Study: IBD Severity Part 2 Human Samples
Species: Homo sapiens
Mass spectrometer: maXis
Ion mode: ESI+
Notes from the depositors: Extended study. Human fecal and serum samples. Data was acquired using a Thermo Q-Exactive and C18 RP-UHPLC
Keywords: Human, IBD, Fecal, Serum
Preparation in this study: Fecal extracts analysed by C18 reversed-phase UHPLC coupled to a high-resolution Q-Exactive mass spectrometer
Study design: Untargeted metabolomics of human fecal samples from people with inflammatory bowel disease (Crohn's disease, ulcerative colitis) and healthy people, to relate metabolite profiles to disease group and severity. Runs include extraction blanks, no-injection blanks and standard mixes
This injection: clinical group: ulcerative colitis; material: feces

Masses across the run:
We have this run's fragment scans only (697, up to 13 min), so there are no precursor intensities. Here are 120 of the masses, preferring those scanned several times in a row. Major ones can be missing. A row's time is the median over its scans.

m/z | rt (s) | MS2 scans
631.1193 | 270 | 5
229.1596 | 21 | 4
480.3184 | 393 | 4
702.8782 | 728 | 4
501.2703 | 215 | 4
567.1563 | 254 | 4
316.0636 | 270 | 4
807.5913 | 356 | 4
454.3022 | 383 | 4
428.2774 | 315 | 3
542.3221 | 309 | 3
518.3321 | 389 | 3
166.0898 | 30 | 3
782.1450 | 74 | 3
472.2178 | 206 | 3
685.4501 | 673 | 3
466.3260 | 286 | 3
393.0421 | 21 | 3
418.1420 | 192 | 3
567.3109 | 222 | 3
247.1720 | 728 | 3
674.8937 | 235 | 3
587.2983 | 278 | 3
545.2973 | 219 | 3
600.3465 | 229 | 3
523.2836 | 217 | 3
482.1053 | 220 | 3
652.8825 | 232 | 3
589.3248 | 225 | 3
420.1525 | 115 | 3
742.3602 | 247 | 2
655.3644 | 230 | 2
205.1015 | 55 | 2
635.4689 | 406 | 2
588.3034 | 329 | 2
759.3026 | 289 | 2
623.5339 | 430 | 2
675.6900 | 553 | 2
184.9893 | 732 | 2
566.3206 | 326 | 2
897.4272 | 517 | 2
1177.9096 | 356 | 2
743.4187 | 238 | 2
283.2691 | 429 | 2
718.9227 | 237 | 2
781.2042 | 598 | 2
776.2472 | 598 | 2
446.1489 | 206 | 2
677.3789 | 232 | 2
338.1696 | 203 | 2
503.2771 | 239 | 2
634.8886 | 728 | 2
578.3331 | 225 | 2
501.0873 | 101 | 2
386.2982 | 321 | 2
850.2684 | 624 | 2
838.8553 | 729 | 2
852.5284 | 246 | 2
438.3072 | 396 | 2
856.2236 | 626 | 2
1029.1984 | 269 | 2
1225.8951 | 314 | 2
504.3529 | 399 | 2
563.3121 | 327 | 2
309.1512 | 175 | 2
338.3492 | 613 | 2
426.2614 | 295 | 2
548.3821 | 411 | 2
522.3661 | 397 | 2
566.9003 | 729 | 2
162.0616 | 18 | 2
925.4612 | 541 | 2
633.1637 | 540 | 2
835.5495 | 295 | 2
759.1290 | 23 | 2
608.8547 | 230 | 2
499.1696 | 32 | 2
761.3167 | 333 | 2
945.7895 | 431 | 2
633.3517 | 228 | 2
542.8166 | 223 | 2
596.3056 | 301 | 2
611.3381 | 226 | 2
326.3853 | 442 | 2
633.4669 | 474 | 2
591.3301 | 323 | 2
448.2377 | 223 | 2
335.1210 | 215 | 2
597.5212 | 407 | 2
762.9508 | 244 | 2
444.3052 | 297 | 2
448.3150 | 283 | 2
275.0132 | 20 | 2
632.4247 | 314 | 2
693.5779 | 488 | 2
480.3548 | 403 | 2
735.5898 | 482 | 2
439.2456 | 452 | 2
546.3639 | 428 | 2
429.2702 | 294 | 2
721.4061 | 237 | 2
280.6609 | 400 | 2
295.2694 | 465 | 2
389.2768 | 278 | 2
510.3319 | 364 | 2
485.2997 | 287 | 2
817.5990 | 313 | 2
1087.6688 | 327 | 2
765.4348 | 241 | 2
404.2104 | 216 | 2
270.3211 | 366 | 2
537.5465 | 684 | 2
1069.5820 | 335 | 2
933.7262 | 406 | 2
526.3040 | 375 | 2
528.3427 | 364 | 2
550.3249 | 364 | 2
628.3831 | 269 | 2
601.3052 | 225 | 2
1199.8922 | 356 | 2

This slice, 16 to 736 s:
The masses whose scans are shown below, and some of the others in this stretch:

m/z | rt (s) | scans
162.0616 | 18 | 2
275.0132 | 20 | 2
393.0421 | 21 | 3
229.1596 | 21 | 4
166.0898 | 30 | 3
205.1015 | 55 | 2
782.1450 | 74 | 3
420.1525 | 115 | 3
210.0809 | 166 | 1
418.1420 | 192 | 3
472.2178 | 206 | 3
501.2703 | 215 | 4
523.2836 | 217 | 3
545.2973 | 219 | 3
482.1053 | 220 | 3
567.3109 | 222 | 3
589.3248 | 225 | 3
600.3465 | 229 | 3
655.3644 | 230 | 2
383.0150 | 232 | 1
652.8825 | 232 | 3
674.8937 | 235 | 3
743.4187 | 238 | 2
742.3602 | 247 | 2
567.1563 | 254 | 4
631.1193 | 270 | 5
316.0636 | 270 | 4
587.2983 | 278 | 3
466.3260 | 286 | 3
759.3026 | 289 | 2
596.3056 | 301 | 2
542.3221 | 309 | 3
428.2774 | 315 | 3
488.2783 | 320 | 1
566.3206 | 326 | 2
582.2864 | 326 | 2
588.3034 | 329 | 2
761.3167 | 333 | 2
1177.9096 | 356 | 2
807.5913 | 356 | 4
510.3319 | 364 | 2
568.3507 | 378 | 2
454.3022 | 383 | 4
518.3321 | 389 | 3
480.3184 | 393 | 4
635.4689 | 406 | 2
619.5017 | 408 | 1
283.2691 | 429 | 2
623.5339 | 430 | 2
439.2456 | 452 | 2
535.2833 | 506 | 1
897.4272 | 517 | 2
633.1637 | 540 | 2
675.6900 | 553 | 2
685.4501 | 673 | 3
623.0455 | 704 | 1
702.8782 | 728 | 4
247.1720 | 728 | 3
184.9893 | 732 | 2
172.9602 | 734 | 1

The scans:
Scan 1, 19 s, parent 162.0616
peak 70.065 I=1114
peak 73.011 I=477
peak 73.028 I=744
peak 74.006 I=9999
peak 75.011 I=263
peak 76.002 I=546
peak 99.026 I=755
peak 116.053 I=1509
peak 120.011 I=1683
Ion C6H12NO2S+, likely [M+H]+ of C6H11NO2S; structure open. Class: Carboxylic acids and derivatives.
Assigned peaks: 120.011 = C3H6NO2S+ (loss of C3H6); 116.053 = C5H10NS+ (loss of CH2O2); 99.026 = C5H7S+ (loss of CH5NO2); 74.006 = C2H4NS+ (loss of C4H8O2); 73.028 = C3H5O2+ (loss of C3H7NS); 73.011 = C3H5S+ (loss of C3H7NO2); 70.065 = C4H8N+ (loss of C2H4O2S)

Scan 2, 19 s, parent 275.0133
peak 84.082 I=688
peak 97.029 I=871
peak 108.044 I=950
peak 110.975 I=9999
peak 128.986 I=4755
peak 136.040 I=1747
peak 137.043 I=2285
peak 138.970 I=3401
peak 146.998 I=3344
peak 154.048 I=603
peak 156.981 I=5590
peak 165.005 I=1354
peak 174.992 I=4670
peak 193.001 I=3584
Likely inorganic or metal-containing ion.

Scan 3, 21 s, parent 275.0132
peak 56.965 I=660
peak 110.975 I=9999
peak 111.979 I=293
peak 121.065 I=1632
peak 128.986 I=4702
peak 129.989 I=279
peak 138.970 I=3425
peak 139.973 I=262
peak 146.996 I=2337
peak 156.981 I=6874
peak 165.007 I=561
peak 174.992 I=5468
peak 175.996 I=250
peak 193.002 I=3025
Likely inorganic or metal-containing ion.

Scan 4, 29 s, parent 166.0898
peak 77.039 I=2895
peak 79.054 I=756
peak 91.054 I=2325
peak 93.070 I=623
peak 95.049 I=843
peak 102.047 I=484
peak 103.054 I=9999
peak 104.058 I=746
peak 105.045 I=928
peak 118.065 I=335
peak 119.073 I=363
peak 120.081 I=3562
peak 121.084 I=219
Tentatively Phenylalanine, NC(Cc1ccccc1)C(=O)O or a related isomer (C9H11NO2, [M+H]+).
Ranked candidates for C9H11NO2 [M+H]+: Phenylalanine, NC(Cc1ccccc1)C(=O)O: 36%; other: 64%
Assigned peaks: 120.081 = C8H10N+ (loss of CH2O2); 103.054 = C8H7+ (loss of CH5NO2); 95.049 = C6H7O+ (loss of C3H5NO); 93.070 = C7H9+ (loss of C2H3NO2); 91.054 = C7H7+ (loss of C2H5NO2); 79.054 = C6H7+ (loss of C3H5NO2); 77.039 = C6H5+ (loss of C3H7NO2)

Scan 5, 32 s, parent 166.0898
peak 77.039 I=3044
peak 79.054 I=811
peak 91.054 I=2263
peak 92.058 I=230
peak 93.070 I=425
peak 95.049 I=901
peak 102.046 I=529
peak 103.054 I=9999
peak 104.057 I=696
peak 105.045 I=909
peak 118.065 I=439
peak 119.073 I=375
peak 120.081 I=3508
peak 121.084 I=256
Tentatively Phenylalanine, NC(Cc1ccccc1)C(=O)O or a related isomer (C9H11NO2, [M+H]+).
Ranked candidates for C9H11NO2 [M+H]+: Phenylalanine, NC(Cc1ccccc1)C(=O)O: 36%; other: 64%
Assigned peaks: 120.081 = C8H10N+ (loss of CH2O2); 118.065 = C8H8N+ (loss of CH4O2); 103.054 = C8H7+ (loss of CH5NO2); 95.049 = C6H7O+ (loss of C3H5NO); 93.070 = C7H9+ (loss of C2H3NO2); 91.054 = C7H7+ (loss of C2H5NO2); 79.054 = C6H7+ (loss of C3H5NO2); 77.039 = C6H5+ (loss of C3H7NO2)

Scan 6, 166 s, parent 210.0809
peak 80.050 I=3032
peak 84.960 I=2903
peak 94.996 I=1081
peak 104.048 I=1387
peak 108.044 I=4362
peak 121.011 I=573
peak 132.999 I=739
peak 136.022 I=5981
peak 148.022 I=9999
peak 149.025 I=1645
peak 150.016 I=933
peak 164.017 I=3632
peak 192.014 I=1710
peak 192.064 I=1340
Best ion formula, uncertain: C7H16NO4S+. This spectrum alone may not be enough to confirm it. Some main peaks are unassigned, so the spectrum may be mixed.

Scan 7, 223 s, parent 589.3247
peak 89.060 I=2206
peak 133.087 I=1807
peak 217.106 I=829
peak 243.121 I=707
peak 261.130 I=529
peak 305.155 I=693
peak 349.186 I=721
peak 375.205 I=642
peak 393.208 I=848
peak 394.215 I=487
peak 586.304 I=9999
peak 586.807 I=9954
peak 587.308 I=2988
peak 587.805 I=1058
Best ion formula, uncertain: C28H46N4NaO8+. This ion alone may not settle the call.

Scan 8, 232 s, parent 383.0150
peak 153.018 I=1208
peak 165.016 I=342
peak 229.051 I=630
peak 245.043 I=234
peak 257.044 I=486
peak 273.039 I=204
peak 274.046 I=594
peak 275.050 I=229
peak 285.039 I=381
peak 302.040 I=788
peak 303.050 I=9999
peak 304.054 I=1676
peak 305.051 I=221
Ion C15H12O10P+, likely [M+H]+ of C15H11O10P; structure open. Class: Flavonoids.
Ranked candidates for C15H11O10P [M+H]+: O=c1c(O)c(-c2ccc(OP(=O)(O)O)c(O)c2)oc2cc(O)cc(O)c12: 8%; quercetin-3'-o-phosphate, O=c1c(O)c(-c2ccc(O)c(OP(=O)(O)O)c2)oc2cc(O)cc(O)c12: 4%; other: 88%
Assigned peaks: 303.050 = C15H11O7+ (loss of HPO3); 257.044 = C14H9O5+ (loss of CH3O5P); 229.051 = C13H9O4+ (loss of C2H3O6P); 153.018 = C7H5O4+

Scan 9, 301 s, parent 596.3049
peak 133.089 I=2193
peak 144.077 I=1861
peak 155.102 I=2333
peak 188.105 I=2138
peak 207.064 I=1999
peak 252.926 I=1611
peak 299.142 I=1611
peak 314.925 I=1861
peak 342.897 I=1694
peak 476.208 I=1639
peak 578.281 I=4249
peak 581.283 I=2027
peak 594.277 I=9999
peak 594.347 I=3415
Best ion formula, uncertain: C29H51KNO7S+. This ion alone may not settle the call.

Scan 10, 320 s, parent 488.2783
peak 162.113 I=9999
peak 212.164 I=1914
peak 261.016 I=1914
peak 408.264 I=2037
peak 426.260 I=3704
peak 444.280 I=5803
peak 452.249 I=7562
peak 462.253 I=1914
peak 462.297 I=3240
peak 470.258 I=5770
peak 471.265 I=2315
[M+K]+ of C26H43NO5; best candidate, uncertain: Glycoursodeoxycholic acid, CC(CCC(=O)NCC(=O)O)C1CCC2C3C(O)CC4CC(O)CCC4(C)C3CCC12C. This ion alone may not settle the call.
Assigned peaks: 452.249 = C26H39KNO3+ (loss of 2 H2O); 444.280 = C25H43KNO3+ (loss of CO2); 408.264 = C25H39KNO+ (loss of CH4O4); 212.164 = C12H22NO2+; 162.113 = C7H16NO3+

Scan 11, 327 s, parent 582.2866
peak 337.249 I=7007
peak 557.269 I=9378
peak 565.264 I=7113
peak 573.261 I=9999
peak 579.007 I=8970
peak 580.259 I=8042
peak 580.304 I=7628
Best ion formula, uncertain: C31H45KNO7+. This ion alone may not settle the call.

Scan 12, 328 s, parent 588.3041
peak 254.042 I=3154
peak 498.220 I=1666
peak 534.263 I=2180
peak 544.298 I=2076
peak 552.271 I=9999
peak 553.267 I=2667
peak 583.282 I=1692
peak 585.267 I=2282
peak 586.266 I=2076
Best ion formula, uncertain: C34H42N3O6+. This ion alone may not settle the call.

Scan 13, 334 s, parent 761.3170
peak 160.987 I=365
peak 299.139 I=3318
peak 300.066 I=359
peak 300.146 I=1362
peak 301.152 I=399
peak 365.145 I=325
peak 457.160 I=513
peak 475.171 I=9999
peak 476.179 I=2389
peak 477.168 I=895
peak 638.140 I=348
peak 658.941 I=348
Best ion formula, uncertain: C39H45N4O12+.

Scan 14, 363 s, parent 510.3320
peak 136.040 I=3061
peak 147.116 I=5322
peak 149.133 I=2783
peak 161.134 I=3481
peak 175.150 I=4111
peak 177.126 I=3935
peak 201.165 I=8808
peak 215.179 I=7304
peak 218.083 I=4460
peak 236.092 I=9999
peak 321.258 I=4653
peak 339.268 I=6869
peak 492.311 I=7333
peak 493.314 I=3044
Best ion formula, uncertain: C28H48NO5S+. Class: Steroids and steroid derivatives.
Assigned peaks: 492.311 = C28H46NO4S+ (loss of H2O); 321.258 = C21H37S+ (loss of C7H11NO5); 218.083 = C9H16NO3S+; 215.179 = C16H23+; 201.165 = C12H25S+; 177.126 = C12H17O+; 175.150 = C10H23S+; 161.134 = C9H21S+; 149.133 = C11H17+; 147.116 = C11H15+

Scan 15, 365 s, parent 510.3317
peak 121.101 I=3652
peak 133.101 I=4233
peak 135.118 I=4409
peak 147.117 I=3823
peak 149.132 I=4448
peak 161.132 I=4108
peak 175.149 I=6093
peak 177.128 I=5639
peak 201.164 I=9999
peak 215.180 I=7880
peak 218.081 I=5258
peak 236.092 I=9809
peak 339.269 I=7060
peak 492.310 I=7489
Best ion formula, uncertain: C28H48NO5S+. Class: Steroids and steroid derivatives.
Assigned peaks: 492.310 = C28H46NO4S+ (loss of H2O); 161.132 = C12H17+; 149.132 = C11H17+; 147.117 = C11H15+; 135.118 = C10H15+; 133.101 = C10H13+; 121.101 = C9H13+

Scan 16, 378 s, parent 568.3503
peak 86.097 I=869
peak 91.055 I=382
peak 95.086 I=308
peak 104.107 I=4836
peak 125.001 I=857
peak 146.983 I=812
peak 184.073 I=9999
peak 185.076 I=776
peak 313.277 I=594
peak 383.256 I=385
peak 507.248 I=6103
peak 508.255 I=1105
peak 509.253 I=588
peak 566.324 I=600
Likely the lipid LPC 22:6 (C30H50NO7P, [M+H]+).
Assigned peaks: 146.983 = C4H4O4P+; 104.107 = C5H14NO+; 86.097 = C5H12N+

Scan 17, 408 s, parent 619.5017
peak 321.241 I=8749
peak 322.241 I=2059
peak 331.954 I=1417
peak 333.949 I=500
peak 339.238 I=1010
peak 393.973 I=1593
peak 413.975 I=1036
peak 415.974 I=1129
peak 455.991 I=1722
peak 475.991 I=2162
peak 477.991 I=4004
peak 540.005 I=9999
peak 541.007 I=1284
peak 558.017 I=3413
Composition C36H68NaO6+; not identified further. Some main peaks are unassigned, so the spectrum may be mixed.

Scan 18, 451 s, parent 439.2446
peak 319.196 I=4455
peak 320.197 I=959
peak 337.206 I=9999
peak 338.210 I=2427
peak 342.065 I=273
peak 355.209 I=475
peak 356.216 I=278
Best ion formula, uncertain: C25H36NaO5+. This ion alone may not settle the call. Some main peaks are unassigned, so the spectrum may be mixed.

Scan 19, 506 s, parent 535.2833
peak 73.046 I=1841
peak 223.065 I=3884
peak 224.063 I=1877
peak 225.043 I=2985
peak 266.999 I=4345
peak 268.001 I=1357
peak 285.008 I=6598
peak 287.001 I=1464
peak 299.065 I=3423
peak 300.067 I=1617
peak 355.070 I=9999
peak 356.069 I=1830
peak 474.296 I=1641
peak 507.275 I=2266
Likely siloxane background ion.

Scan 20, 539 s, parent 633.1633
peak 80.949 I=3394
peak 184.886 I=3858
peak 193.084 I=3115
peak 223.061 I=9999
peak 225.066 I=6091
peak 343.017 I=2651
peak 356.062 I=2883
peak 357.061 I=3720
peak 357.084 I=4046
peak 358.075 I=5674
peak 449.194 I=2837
Likely siloxane background ion. A better scan would help confirm this.

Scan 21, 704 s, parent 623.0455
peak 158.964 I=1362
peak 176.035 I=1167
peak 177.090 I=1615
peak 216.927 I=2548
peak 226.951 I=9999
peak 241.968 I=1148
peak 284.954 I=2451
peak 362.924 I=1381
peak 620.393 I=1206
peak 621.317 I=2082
Likely inorganic or metal-containing ion.

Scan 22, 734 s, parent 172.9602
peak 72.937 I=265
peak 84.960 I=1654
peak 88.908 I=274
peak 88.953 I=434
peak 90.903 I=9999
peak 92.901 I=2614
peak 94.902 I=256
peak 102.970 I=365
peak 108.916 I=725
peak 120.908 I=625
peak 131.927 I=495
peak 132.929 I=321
Likely inorganic or metal-containing ion.

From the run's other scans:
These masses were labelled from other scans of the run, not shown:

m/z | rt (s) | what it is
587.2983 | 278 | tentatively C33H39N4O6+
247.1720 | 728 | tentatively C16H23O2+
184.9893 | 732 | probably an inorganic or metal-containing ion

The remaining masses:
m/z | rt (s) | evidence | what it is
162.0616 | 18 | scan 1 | probably C6H11NO2S [M+H]+
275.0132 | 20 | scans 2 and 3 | probably an inorganic or metal-containing ion
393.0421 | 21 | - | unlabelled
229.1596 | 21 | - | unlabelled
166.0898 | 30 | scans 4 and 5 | tentatively Phenylalanine or an isomer, C9H11NO2 [M+H]+
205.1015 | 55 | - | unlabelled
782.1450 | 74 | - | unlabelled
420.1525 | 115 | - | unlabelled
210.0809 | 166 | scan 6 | tentatively C7H16NO4S+ (the spectrum may be mixed)
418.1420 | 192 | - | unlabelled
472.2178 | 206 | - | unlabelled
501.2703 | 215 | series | likely a PEG-type polymer or detergent, one of a series 44.026 Da apart in neutral mass
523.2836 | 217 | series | likely a PEG-type polymer or detergent, one of a series 44.026 Da apart in neutral mass
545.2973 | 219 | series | likely a PEG-type polymer or detergent, one of a series 44.026 Da apart in neutral mass
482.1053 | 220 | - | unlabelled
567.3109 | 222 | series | likely a PEG-type polymer or detergent, one of a series 44.026 Da apart in neutral mass
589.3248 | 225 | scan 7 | tentatively C28H46N4NaO8+
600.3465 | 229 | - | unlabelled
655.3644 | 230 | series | likely a PEG-type polymer or detergent, one of a series 44.026 Da apart in neutral mass
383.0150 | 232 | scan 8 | probably C15H11O10P [M+H]+
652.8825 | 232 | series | likely a PEG-type polymer or detergent, one of a series 44.026 Da apart in neutral mass
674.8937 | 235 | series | likely a PEG-type polymer or detergent, one of a series 44.026 Da apart in neutral mass
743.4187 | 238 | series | likely a PEG-type polymer or detergent, one of a series 44.026 Da apart in neutral mass
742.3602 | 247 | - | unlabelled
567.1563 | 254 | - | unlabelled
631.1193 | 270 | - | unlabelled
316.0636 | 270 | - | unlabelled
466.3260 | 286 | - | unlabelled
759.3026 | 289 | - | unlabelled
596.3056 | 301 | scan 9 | tentatively C29H51KNO7S+
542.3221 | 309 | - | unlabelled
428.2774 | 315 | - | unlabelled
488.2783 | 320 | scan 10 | tentatively Glycoursodeoxycholic acid, C26H43NO5 [M+K]+
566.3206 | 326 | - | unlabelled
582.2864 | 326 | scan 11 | tentatively C31H45KNO7+
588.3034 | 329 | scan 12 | tentatively C34H42N3O6+
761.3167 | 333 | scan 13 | tentatively C39H45N4O12+
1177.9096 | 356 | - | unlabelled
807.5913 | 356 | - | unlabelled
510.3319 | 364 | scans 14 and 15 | tentatively C28H48NO5S+
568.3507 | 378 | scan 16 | likely LPC 22:6, C30H50NO7P [M+H]+
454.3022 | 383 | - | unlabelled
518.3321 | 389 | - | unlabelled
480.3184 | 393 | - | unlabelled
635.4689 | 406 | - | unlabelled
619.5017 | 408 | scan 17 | probably C36H68NaO6+ (the spectrum may be mixed)
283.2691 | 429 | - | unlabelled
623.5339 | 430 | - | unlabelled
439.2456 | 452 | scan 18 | tentatively C25H36NaO5+ (the spectrum may be mixed)
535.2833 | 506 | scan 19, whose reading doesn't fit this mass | unlabelled
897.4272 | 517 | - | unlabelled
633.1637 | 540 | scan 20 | probably a siloxane background ion
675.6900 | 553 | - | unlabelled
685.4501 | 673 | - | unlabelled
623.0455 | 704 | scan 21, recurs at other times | probably an inorganic or metal-containing ion (perhaps background, or a peak's tail)
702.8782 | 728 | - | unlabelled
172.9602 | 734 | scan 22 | probably an inorganic or metal-containing ion